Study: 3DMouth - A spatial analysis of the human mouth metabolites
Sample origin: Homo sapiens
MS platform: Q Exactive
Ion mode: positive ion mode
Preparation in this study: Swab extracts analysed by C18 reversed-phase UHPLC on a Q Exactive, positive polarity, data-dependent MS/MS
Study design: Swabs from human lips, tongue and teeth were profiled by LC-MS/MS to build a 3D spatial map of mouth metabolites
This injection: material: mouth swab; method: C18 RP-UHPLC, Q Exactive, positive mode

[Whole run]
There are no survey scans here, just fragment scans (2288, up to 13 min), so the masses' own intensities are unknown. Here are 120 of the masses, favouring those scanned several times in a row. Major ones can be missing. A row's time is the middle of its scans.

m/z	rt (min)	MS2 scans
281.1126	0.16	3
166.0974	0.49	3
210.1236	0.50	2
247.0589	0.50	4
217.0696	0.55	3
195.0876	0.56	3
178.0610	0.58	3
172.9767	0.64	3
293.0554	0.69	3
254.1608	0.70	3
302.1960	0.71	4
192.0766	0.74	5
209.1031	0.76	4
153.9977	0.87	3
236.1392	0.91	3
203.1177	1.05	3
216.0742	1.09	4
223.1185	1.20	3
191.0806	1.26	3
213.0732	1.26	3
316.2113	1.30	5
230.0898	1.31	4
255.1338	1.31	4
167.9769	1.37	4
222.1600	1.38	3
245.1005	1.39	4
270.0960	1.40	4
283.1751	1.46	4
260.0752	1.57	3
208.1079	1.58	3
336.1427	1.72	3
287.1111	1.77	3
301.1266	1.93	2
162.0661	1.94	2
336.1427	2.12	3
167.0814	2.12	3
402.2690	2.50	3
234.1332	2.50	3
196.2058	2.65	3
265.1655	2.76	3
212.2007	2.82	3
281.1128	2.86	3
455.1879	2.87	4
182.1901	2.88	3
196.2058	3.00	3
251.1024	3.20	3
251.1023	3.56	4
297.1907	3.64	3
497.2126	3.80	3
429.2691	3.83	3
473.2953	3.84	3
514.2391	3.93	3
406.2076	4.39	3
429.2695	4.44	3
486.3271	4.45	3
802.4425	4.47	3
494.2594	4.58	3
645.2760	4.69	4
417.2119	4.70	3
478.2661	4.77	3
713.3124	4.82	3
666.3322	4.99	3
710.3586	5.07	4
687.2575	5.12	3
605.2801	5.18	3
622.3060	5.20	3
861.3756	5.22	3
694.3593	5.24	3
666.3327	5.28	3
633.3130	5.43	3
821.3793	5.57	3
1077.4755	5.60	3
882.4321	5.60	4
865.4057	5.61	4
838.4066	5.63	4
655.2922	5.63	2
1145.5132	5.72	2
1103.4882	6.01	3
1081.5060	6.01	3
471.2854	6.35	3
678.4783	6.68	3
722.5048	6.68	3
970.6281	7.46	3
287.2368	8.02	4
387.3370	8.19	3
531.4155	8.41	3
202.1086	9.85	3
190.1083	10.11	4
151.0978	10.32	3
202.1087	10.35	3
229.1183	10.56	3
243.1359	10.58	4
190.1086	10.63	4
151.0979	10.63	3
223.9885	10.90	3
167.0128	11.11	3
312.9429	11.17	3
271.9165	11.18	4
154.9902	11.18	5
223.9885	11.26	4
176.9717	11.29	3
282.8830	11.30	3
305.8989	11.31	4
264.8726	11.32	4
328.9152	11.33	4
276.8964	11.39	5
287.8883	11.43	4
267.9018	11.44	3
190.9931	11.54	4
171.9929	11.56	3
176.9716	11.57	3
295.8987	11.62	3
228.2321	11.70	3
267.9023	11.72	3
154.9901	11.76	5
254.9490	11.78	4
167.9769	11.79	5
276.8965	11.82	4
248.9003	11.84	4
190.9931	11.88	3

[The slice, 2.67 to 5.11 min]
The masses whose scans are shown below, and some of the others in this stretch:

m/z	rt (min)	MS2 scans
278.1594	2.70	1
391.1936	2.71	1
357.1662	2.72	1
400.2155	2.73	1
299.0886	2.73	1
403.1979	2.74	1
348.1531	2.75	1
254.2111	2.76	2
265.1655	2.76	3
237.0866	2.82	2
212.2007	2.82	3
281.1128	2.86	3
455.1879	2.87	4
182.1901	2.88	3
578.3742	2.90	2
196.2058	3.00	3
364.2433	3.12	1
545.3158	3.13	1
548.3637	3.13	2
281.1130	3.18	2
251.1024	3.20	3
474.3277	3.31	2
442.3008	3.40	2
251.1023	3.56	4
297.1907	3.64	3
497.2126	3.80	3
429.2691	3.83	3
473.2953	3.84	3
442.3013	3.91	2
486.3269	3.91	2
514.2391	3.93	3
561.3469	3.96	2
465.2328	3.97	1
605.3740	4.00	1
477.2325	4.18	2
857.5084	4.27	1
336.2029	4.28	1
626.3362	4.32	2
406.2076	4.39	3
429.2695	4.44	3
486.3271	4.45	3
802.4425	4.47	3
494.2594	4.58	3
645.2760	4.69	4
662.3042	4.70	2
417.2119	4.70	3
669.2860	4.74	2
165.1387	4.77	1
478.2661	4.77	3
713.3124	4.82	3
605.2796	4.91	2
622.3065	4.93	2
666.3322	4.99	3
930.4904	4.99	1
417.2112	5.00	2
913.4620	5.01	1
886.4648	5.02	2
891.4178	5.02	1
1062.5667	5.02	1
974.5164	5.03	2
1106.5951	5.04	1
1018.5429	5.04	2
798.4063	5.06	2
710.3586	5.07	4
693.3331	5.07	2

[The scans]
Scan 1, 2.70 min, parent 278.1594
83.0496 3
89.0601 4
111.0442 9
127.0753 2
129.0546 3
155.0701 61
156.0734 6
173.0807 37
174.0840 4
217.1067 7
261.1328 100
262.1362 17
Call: [M+NH4]+ of C12H20O6; best candidate, uncertain: 1,4,7,10-tetraoxacyclohexadecane-11,16-dione, O=C1CCCCC(=O)OCCOCCOCCO1. Confidence 0.61.
Structure candidates for C12H20O6 [M+NH4]+, most likely first:
- 0.61 1,4,7,10-tetraoxacyclohexadecane-11,16-dione, O=C1CCCCC(=O)OCCOCCOCCO1
- 0.39 none of these
Peaks:
- 89.0601 C4H9O2+
- 111.0442 C6H7O2+
- 173.0807 C8H13O4+
- 217.1067 C10H17O5+ loss of C2H7NO
- 261.1328 C12H21O6+ loss of NH3

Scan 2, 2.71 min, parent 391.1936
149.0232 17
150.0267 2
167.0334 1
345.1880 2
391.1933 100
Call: C16H32NaO9+; most likely C16H32O9 as [M+Na]+. No structure assigned. Confidence 0.84. Class: Carboxylic acids and derivatives. This ion alone may not settle the call.
Peaks:
- 149.0232 C8H5O3+
- 167.0334 C8H7O4+
- 345.1880 C15H30NaO7+ loss of CH2O2
- 391.1933 C16H32NaO9+ precursor

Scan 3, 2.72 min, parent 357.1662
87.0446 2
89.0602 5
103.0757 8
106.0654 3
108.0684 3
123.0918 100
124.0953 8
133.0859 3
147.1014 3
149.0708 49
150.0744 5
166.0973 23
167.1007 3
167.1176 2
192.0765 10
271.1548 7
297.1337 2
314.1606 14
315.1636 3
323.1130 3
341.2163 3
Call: Tentative composition C17H21N6O3+. Confidence 0.53.
Peaks:
- 103.0757 C5H11O2+
- 123.0918 C7H11N2+
- 149.0708 C8H9N2O+
- 166.0973 C8H12N3O+
- 192.0765 C9H10N3O2+
- 271.1548 C15H19N4O+ loss of C2H2N2O2
- 314.1606 C16H20N5O2+ loss of HNCO

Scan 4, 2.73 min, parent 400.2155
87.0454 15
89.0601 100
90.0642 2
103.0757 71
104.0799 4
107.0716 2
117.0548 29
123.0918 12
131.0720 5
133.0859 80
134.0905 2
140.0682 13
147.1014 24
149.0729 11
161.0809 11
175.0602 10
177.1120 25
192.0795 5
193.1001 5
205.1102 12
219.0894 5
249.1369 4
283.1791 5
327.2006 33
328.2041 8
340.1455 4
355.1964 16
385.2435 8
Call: By mass alone: 123.0918 C7H11N2+, 117.0548 C5H9O3+, 103.0757 C5H11O2+, 89.0601 C4H9O2+. Commonly read as 89.0601 (polyethylene glycol unit), though other structures fit.

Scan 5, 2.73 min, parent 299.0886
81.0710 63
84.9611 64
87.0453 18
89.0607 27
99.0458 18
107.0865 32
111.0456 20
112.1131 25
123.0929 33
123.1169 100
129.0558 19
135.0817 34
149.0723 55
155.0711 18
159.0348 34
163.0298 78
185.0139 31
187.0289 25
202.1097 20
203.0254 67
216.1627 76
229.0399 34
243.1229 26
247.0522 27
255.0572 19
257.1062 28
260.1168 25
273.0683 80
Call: Elutes with scan 1, and the two masses fit one molecule, C12H20O6, as [M+NH4]+ there and [M+K]+ here. Without that clue: No annotation.

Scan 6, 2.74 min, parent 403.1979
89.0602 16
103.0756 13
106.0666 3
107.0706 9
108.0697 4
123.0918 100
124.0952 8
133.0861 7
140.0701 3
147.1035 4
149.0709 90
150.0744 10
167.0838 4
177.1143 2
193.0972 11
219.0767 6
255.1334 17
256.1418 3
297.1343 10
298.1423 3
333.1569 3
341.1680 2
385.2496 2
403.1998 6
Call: By mass alone: 123.0918 C7H11N2+, 107.0706 C4H11O3+, 103.0756 C5H11O2+, 89.0602 C4H9O2+. Commonly read as 89.0602 (polyethylene glycol unit), though other structures fit. Tentative formulas, best first: C20H27N4O5+, score 0.35.

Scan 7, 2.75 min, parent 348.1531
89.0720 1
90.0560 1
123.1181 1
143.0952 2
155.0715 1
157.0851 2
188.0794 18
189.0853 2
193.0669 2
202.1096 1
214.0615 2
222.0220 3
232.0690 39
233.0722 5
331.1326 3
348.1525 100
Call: Tentative formulas, best first: C15H23N3NaO5+, score 0.08.

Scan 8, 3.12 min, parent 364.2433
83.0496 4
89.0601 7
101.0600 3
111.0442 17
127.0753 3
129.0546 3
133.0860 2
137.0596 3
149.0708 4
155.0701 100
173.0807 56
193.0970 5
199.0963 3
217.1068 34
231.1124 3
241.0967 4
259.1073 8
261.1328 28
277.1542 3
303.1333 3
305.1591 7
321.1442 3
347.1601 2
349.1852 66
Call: By mass alone: 111.0442 C6H7O2+, 89.0601 C4H9O2+.

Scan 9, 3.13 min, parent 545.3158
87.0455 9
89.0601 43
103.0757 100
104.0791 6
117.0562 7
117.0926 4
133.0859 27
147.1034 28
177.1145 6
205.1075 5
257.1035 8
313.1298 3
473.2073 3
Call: Tentative composition C24H49O13+. This ion alone may not settle the call. Confidence 0.90.
Peaks:
- 89.0601 C4H9O2+
- 103.0757 C5H11O2+
- 205.1075 C9H17O5+
- 257.1035 C12H17O6+

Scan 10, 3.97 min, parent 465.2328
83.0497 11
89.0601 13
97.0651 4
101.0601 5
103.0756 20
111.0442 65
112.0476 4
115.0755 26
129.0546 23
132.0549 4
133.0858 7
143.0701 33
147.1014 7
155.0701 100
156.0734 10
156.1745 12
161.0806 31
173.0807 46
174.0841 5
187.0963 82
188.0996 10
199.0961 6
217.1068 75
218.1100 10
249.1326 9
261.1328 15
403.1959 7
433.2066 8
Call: C21H37O11+; most likely C21H36O11 as [M+H]+. No structure assigned. Confidence 0.92. Class: Carboxylic acids and derivatives.
Peaks:
- 83.0497 C5H7O+
- 89.0601 C4H9O2+
- 101.0601 C5H9O2+
- 103.0756 C5H11O2+
- 111.0442 C6H7O2+
- 115.0755 C6H11O2+
- 129.0546 C6H9O3+
- 143.0701 C7H11O3+
- 147.1014 C7H15O3+
- 161.0806 C7H13O4+
- 173.0807 C8H13O4+
- 187.0963 C9H15O4+
- 199.0961 C10H15O4+
- 217.1068 C10H17O5+
- 261.1328 C12H21O6+
- 403.1959 C19H31O9+ loss of C2H6O2
- 433.2066 C20H33O10+ loss of CH4O

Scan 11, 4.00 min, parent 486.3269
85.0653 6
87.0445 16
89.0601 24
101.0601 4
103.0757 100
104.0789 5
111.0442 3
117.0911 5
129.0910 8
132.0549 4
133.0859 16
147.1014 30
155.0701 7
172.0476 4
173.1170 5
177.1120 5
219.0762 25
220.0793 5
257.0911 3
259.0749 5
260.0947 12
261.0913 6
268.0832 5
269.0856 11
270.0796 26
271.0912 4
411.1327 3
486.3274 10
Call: C22H48NO10+; most likely C22H44O10 as [M+NH4]+. No structure assigned. Confidence 0.97.
Structure candidates for C22H44O10 [M+NH4]+, most likely first:
- 0.27 C=CCOCCOCCOCCOCCOCCOCCOCCOCCOCCOC
- 0.73 none of these
Peaks:
- 85.0653 C5H9O+
- 87.0445 C4H7O2+
- 89.0601 C4H9O2+
- 103.0757 C5H11O2+
- 117.0911 C6H13O2+
- 129.0910 C7H13O2+
- 147.1014 C7H15O3+
- 173.1170 C9H17O3+
- 177.1120 C8H17O4+
- 486.3274 C22H48NO10+ precursor

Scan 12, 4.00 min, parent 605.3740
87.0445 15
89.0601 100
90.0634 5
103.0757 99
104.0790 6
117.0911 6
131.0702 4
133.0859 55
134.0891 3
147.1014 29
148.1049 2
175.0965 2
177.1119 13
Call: The ion is C27H57O14+. Confidence 0.98. Class: Organooxygen compounds.
Peaks:
- 87.0445 C4H7O2+
- 89.0601 C4H9O2+
- 103.0757 C5H11O2+
- 117.0911 C6H13O2+
- 131.0702 C6H11O3+
- 147.1014 C7H15O3+
- 177.1119 C8H17O4+

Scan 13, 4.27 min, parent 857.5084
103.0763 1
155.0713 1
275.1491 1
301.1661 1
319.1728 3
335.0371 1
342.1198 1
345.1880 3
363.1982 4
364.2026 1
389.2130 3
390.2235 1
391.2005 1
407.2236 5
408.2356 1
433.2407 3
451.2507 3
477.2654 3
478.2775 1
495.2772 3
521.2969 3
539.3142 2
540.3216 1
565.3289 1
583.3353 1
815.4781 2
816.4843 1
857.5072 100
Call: By mass alone: 103.0763 C5H11O2+.

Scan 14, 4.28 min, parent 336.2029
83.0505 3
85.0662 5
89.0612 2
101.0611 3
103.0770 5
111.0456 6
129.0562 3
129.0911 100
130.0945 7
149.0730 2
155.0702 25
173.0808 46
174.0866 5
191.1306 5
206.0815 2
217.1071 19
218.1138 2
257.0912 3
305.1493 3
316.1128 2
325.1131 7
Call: Tentative formulas, best first: C15H30NO7+, score 0.13.

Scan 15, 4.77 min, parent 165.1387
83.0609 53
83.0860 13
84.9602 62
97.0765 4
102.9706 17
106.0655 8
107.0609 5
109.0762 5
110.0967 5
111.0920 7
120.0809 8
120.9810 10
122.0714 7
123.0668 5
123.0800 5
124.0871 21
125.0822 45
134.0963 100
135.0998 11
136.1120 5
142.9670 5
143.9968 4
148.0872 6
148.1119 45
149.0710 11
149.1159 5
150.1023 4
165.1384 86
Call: Tentative composition C10H17N2+. The call may need more than this one scan. Confidence 0.84.
Peaks:
- 83.0609 C4H7N2+ loss of C6H10
- 83.0860 C6H11+ loss of C4H6N2
- 97.0765 C5H9N2+ loss of C5H8
- 106.0655 C7H8N+ loss of C3H9N
- 107.0609 C6H7N2+ loss of C4H10
- 109.0762 C6H9N2+ loss of C4H8
- 110.0967 C7H12N+ loss of C3H5N
- 111.0920 C6H11N2+ loss of C4H6
- 120.0809 C8H10N+ loss of C2H7N
- 134.0963 C9H12N+ loss of CH5N
- 136.1120 C9H14N+ loss of CH3N
- 148.1119 C10H14N+ loss of NH3
- 165.1384 C10H17N2+ precursor

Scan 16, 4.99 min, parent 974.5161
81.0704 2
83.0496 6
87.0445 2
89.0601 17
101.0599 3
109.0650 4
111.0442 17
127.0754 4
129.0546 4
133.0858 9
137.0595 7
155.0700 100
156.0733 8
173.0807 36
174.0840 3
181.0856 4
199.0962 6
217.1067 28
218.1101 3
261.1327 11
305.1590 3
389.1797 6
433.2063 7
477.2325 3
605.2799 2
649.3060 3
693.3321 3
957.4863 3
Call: Tentative composition C44H80NO22+. Confidence 0.85.
Peaks:
- 83.0496 C5H7O+
- 89.0601 C4H9O2+
- 111.0442 C6H7O2+
- 127.0754 C7H11O2+
- 129.0546 C6H9O3+
- 137.0595 C8H9O2+
- 173.0807 C8H13O4+
- 181.0856 C10H13O3+
- 199.0962 C10H15O4+
- 217.1067 C10H17O5+
- 261.1327 C12H21O6+
- 389.1797 C18H29O9+
- 433.2063 C20H33O10+

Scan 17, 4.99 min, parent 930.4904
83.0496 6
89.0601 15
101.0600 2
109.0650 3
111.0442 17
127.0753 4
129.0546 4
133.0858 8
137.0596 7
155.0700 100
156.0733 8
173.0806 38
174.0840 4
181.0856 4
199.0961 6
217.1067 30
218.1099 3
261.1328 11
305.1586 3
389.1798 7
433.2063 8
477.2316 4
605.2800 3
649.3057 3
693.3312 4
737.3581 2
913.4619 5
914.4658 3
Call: Tentative composition C42H76NO21+. Confidence 0.58.
Peaks:
- 83.0496 C5H7O+
- 89.0601 C4H9O2+
- 111.0442 C6H7O2+
- 127.0753 C7H11O2+
- 129.0546 C6H9O3+
- 137.0596 C8H9O2+
- 173.0806 C8H13O4+
- 199.0961 C10H15O4+
- 217.1067 C10H17O5+
- 261.1328 C12H21O6+
- 389.1798 C18H29O9+
- 433.2063 C20H33O10+
- 693.3312 C32H53O16+
- 913.4619 C42H73O21+ loss of NH3

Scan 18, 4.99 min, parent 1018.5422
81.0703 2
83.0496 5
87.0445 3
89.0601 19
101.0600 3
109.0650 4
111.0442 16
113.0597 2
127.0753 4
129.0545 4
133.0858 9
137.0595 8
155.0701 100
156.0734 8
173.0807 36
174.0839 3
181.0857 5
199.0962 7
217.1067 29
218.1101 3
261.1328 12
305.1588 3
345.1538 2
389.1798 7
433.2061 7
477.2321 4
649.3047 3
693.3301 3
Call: Tentative composition C46H84NO23+. Confidence 0.58.
Peaks:
- 83.0496 C5H7O+
- 89.0601 C4H9O2+
- 109.0650 C7H9O+
- 111.0442 C6H7O2+
- 129.0545 C6H9O3+
- 137.0595 C8H9O2+
- 173.0807 C8H13O4+
- 181.0857 C10H13O3+
- 199.0962 C10H15O4+
- 217.1067 C10H17O5+
- 261.1328 C12H21O6+
- 389.1798 C18H29O9+
- 433.2061 C20H33O10+

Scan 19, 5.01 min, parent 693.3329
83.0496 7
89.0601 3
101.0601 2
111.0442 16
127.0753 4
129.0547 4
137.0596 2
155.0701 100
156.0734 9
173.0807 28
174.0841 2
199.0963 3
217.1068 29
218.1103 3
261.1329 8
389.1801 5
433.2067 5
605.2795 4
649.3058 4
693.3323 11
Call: C32H53O16+; most likely C32H52O16 as [M+H]+. No structure assigned. Confidence 0.77.
Peaks:
- 83.0496 C5H7O+
- 111.0442 C6H7O2+
- 127.0753 C7H11O2+
- 173.0807 C8H13O4+
- 217.1068 C10H17O5+
- 261.1329 C12H21O6+
- 389.1801 C18H29O9+
- 433.2067 C20H33O10+
- 693.3323 C32H53O16+ precursor

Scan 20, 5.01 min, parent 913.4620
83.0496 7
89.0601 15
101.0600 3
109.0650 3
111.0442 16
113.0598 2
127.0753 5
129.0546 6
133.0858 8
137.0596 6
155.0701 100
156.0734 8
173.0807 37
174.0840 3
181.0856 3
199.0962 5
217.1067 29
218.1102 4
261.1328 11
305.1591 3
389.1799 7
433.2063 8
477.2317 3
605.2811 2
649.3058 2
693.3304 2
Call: By mass alone: 111.0442 C6H7O2+, 89.0601 C4H9O2+, 83.0496 C5H7O+. Commonly read as 89.0601 (polyethylene glycol unit), though other structures fit.

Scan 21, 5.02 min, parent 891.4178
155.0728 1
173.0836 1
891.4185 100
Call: Tentative composition C40H68NaO20+. This ion alone may not settle the call.

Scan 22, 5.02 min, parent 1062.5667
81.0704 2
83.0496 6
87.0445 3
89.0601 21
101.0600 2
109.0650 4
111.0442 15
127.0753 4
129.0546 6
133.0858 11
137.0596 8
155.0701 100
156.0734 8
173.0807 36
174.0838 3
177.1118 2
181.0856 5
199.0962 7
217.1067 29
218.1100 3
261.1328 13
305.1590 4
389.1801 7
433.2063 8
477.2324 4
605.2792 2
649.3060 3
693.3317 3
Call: By mass alone: 111.0442 C6H7O2+, 89.0601 C4H9O2+, 83.0496 C5H7O+. Commonly read as 89.0601 (polyethylene glycol unit), though other structures fit.

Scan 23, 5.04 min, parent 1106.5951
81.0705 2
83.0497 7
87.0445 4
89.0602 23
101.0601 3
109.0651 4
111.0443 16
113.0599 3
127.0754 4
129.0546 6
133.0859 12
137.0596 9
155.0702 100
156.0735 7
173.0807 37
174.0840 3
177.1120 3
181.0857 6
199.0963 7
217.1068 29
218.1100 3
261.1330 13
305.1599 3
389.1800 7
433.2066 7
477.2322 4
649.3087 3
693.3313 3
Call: C50H92NO25+; most likely C50H88O25 as [M+NH4]+. No structure assigned. Confidence 0.77.
Peaks:
- 83.0497 C5H7O+
- 87.0445 C4H7O2+
- 89.0602 C4H9O2+
- 109.0651 C7H9O+
- 111.0443 C6H7O2+
- 129.0546 C6H9O3+
- 137.0596 C8H9O2+
- 173.0807 C8H13O4+
- 181.0857 C10H13O3+
- 199.0963 C10H15O4+
- 217.1068 C10H17O5+
- 261.1330 C12H21O6+
- 389.1800 C18H29O9+
- 433.2066 C20H33O10+
- 477.2322 C22H37O11+

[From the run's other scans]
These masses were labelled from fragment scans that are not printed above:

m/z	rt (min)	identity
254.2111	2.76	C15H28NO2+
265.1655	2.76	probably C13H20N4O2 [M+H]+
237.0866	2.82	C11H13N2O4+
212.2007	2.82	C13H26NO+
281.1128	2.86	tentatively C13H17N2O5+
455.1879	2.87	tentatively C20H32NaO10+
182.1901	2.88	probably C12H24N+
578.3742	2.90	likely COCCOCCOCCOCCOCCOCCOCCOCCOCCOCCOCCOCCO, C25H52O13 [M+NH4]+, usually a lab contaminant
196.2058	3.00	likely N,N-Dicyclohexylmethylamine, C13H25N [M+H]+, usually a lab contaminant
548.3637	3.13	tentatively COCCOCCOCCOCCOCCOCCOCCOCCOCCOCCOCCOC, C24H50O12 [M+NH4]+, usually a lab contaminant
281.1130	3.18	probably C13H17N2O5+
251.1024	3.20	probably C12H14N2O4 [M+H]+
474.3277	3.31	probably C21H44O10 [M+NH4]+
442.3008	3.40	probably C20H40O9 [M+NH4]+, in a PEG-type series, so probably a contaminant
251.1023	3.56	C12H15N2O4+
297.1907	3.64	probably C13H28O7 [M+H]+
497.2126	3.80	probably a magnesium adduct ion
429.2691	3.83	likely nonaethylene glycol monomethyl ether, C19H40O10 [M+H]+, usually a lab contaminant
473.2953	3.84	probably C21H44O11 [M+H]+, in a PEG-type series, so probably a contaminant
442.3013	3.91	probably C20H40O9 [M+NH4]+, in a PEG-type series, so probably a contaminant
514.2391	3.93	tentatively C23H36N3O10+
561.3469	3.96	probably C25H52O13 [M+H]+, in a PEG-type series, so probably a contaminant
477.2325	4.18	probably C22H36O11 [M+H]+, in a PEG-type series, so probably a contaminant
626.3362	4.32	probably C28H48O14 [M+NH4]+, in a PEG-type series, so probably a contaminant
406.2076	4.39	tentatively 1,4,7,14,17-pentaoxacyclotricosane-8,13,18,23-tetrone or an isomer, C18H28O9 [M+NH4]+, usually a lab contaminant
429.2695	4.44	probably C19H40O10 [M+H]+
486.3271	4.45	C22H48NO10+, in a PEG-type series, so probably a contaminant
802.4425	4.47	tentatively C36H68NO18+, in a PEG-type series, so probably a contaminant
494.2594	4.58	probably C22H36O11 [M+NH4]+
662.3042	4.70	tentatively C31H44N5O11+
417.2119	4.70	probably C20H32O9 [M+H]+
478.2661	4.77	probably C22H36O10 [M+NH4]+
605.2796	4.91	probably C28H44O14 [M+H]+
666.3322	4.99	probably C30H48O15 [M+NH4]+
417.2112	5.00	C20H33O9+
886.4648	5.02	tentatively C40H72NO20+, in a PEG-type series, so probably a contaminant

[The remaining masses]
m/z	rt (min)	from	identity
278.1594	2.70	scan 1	tentatively 1,4,7,10-tetraoxacyclohexadecane-11,16-dione, C12H20O6 [M+NH4]+, usually a lab contaminant
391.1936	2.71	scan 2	probably C16H32O9 [M+Na]+
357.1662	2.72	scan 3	tentatively C17H21N6O3+
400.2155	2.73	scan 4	unlabelled
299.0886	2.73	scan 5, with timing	probably [M+K]+ of the molecule that gives 278.1594 (tentatively 1,4,7,10-tetraoxacyclohexadecane-11,16-dione), usually a lab contaminant
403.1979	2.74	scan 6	unlabelled
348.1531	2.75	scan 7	unlabelled
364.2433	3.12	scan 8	unlabelled
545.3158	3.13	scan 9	tentatively C24H49O13+
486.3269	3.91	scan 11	probably C22H44O10 [M+NH4]+, in a PEG-type series, so probably a contaminant
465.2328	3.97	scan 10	probably C21H36O11 [M+H]+
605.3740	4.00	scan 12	C27H57O14+, in a PEG-type series, so probably a contaminant
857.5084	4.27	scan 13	unlabelled
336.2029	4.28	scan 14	unlabelled
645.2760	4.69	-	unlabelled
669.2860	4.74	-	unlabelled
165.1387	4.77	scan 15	tentatively C10H17N2+
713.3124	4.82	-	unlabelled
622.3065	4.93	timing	probably [M+NH4]+ of the molecule that gives 605.2796 (C28H44O14)
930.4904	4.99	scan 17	tentatively C42H76NO21+, in a PEG-type series, so probably a contaminant
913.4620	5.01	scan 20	unlabelled
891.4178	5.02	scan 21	tentatively C40H68NaO20+
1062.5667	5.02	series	probably an ethoxylated polymer, in a series with steps of C2H4O
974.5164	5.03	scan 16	tentatively C44H80NO22+, in a PEG-type series, so probably a contaminant
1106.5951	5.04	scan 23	probably C50H88O25 [M+NH4]+, in a PEG-type series, so probably a contaminant
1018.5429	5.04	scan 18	tentatively C46H84NO23+, in a PEG-type series, so probably a contaminant
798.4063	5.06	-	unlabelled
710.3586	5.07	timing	probably [M+NH4]+ of the molecule that gives 693.3331 (C32H52O16)
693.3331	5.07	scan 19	probably C32H52O16 [M+H]+

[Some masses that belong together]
- At 2.70 min, 2 masses probably come from one molecule, tentatively 1,4,7,10-tetraoxacyclohexadecane-11,16-dione (C12H20O6), usually a lab contaminant: 278.1594 [M+NH4]+ and 299.0886 [M+K]+.
- At 4.91 min, 2 masses probably come from one molecule, C28H44O14: 605.2796 [M+H]+ and 622.3065 [M+NH4]+.
- At 5.07 min, 2 masses probably come from one molecule, C32H52O16: 693.3331 [M+H]+ and 710.3586 [M+NH4]+.